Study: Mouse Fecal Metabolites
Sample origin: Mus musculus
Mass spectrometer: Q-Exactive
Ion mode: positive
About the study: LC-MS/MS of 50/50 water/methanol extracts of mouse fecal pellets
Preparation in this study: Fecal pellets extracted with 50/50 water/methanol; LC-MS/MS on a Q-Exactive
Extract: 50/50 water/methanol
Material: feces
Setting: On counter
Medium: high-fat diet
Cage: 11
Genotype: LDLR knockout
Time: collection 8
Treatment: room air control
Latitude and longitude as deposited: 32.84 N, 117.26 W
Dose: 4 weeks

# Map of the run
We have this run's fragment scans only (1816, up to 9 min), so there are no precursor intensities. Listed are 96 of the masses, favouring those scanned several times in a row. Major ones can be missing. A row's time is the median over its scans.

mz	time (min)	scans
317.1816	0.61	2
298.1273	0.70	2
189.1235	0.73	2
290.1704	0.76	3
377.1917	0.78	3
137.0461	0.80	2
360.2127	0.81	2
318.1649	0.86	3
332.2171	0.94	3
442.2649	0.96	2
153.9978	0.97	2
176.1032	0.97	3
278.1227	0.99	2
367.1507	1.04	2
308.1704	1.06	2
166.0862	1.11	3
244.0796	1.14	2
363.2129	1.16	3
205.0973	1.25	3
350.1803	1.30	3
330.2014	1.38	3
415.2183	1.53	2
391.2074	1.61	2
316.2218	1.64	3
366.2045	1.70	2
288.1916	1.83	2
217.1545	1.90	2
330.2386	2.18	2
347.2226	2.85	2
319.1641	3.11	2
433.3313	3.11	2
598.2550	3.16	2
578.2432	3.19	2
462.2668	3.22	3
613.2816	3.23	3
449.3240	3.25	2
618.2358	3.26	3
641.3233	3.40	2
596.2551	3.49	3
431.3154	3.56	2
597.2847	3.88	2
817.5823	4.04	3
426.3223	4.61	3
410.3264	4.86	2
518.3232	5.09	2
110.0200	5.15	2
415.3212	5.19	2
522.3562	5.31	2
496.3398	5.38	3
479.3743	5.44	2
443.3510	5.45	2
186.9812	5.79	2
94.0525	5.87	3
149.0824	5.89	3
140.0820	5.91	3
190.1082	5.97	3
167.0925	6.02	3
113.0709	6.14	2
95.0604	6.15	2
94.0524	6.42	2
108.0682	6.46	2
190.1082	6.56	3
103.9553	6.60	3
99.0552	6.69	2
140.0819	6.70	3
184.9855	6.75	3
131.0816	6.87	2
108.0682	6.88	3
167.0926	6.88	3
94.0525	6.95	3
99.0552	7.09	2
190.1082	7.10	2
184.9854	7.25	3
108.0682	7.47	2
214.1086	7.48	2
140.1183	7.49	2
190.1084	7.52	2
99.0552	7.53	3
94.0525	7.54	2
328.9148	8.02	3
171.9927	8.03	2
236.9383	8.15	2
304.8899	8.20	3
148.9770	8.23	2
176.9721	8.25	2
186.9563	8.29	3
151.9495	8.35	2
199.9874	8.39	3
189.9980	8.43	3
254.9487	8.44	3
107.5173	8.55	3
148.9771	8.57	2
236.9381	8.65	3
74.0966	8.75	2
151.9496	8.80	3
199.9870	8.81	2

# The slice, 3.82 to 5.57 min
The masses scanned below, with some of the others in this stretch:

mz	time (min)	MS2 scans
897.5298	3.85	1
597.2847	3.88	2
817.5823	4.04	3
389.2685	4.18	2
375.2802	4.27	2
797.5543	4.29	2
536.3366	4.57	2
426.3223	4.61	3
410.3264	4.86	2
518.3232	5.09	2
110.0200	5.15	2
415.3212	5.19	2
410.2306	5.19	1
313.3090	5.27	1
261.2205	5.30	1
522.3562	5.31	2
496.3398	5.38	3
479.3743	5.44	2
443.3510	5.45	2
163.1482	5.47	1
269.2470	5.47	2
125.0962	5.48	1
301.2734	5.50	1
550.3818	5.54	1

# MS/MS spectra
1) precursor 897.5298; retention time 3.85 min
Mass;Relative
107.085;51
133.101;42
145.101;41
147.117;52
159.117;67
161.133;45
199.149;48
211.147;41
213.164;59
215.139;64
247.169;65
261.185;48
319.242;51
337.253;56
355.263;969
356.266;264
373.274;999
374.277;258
Low-mass fragments fit 159.117 C12H15+, 147.117 C11H15+, 107.085 C8H11+. No formula scored well. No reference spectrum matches.

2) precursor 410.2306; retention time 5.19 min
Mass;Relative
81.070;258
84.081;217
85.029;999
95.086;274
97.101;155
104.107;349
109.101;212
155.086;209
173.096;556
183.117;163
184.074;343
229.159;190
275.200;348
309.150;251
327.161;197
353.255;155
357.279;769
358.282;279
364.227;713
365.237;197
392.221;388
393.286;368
[M+H]+ of LPC 10:1, C18H36NO7P (rule-based lipid annotation).
Fragment ions:
  392.221 = C18H35NO6P+
  364.227 = C17H35NO5P+
  327.161 = C16H26NO4P+•
  309.150 = C16H24NO3P+•
  229.159 = C16H21O+
  184.074 = C5H15NO4P+
  183.117 = C14H15+
  173.096 = C12H13O+
  155.086 = C12H11+
  109.101 = C8H13+
  104.107 = C5H14NO+
  97.101 = C7H13+
  95.086 = C7H11+
  85.029 = C4H5O2+
  84.081 = C5H10N+
  81.070 = C6H9+

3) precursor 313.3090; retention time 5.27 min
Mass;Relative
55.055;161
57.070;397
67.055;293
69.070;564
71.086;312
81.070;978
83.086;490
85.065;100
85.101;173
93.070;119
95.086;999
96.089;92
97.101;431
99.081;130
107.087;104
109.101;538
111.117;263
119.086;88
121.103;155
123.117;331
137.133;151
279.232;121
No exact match. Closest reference: FA 22:1 ([M+H]+ 339.3258), shifted by -26.0157 (-C2H2). So [M+H]+ of C20H40O2. Suggests C2H2 fewer. The formula is firmer than the structure.
Fragment ions:
  137.133 = C10H17+
  123.117 = C9H15+
  111.117 = C8H15+
  109.101 = C8H13+
  99.081 = C6H11O+
  97.101 = C7H13+
  95.086 = C7H11+
  93.070 = C7H9+
  85.101 = C6H13+
  85.065 = C5H9O+
  83.086 = C6H11+
  81.070 = C6H9+
  71.086 = C5H11+
  69.070 = C5H9+
  67.055 = C5H7+
  57.070 = C4H9+
  55.055 = C4H7+

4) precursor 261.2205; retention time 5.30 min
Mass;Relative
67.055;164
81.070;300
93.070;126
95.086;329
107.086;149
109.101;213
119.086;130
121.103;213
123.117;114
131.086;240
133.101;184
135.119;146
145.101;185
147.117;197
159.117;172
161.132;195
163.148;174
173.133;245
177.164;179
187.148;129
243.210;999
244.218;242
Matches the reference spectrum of FA 18:3: C18H30O2, ion [M+H-H2O]+.
Fragment ions:
  243.210 = C18H27+
  187.148 = C14H19+
  177.164 = C13H21+
  173.133 = C13H17+
  163.148 = C12H19+
  161.132 = C12H17+
  159.117 = C12H15+
  147.117 = C11H15+
  145.101 = C11H13+
  133.101 = C10H13+
  131.086 = C10H11+
  123.117 = C9H15+
  119.086 = C9H11+
  109.101 = C8H13+
  107.086 = C8H11+
  95.086 = C7H11+
  93.070 = C7H9+
  81.070 = C6H9+
  67.055 = C5H7+

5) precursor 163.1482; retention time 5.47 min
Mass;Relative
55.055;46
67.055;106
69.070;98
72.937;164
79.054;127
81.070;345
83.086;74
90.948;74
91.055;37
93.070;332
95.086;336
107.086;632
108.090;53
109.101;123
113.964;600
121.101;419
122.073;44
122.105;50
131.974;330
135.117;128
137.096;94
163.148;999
Composition C12H19+; not identified further. (p = 0.99).
Fragment ions:
  163.148 = C12H19+ precursor
  135.117 = C10H15+
  121.101 = C9H13+
  109.101 = C8H13+
  107.086 = C8H11+
  95.086 = C7H11+
  93.070 = C7H9+
  91.055 = C7H7+
  83.086 = C6H11+
  81.070 = C6H9+
  79.054 = C6H7+
  69.070 = C5H9+
  67.055 = C5H7+
  55.055 = C4H7+

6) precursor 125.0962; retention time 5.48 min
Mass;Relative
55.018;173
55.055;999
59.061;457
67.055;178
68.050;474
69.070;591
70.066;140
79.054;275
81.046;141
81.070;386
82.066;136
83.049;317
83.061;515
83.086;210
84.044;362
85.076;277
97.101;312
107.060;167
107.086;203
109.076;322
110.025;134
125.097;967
Neutral losses: CO to 97.101, C2H2O to 83.086, C3H6 to 83.049, C2H6O to 79.054. Low-mass fragments fit 109.076 C6H9N2+, 107.086 C8H11+, 97.101 C7H13+, 85.076 C4H9N2+, 83.086 C6H11+, 83.061 C4H7N2+, 82.066 C5H8N+, 81.070 C6H9+, 81.046 C4H5N2+, 79.054 C6H7+, 70.066 C4H8N+, 69.070 C5H9+, 68.050 C4H6N+, 67.055 C5H7+, 59.061 C2H7N2+, 55.055 C4H7+, 55.018 C3H3O+. No formula scored well. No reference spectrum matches.

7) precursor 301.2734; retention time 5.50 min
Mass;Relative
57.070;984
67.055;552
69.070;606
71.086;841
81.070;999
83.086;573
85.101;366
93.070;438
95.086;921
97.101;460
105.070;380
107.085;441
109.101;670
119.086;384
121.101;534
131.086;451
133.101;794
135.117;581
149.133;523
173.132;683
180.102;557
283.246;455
C18H37O3+; most likely C18H36O3 as [M+H]+. No structure assigned. (p = 0.97).
Structure candidates for C18H36O3 [M+H]+, most likely first:
  7-hydroxyoctadecanoic acid, CCCCCCCCCCCC(O)CCCCCC(=O)O (12%)
  10(S)-Hydroxyoctadecanoic acid, CCCCCCCCC(O)CCCCCCCCC(=O)O (11%)
  9-hydroxy-octadecanoate, CCCCCCCCCC(O)CCCCCCCC(=O)O (8%)
  11-Hydroxystearic acid, CCCCCCCC(O)CCCCCCCCCC(=O)O (5%)
  something else (64%)
Fragment ions:
  149.133 = C11H17+
  135.117 = C10H15+
  133.101 = C10H13+
  121.101 = C9H13+
  119.086 = C9H11+
  109.101 = C8H13+
  107.085 = C8H11+
  105.070 = C8H9+
  97.101 = C7H13+
  95.086 = C7H11+
  93.070 = C7H9+
  85.101 = C6H13+
  83.086 = C6H11+
  81.070 = C6H9+
  71.086 = C5H11+
  69.070 = C5H9+
  67.055 = C5H7+
  57.070 = C4H9+

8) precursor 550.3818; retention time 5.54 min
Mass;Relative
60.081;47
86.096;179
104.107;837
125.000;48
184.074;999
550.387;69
Composition C28H57NO7P+; not identified further. (p = 1.00). Likely class: Glycerophospholipids.
Fragment ions:
  550.387 = C28H57NO7P+ precursor
  184.074 = C5H15NO4P+
  125.000 = C2H6O4P+
  104.107 = C5H14NO+
  86.096 = C5H12N+
  60.081 = C3H10N+

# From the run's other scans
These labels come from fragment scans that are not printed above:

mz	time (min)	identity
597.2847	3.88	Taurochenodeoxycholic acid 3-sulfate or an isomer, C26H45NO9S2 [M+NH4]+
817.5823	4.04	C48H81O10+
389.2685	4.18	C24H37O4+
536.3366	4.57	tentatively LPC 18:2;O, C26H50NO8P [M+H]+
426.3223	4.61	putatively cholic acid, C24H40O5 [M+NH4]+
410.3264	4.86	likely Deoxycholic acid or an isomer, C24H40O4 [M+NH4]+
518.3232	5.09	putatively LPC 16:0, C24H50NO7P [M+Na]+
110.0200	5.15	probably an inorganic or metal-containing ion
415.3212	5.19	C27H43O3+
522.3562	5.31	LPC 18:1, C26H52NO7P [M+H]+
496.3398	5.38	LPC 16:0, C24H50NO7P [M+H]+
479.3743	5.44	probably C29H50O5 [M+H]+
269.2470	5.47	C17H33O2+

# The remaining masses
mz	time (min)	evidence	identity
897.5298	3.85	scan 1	not assigned
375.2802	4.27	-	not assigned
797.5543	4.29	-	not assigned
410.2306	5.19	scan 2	LPC 10:1, C18H36NO7P [M+H]+
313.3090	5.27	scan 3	probably C20H40O2 [M+H]+
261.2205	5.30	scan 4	putatively FA 18:3, C18H30O2 [M+H-H2O]+
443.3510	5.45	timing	probably [M+H-2H2O]+ of the molecule that gives 479.3743 (C29H50O5)
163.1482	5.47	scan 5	C12H19+
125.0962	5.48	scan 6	not assigned
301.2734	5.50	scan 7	probably C18H36O3 [M+H]+
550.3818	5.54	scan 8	C28H57NO7P+

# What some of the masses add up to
- At 5.44 min, 2 masses probably come from one molecule, C29H50O5: 479.3743 [M+H]+ and 443.3510 [M+H-2H2O]+.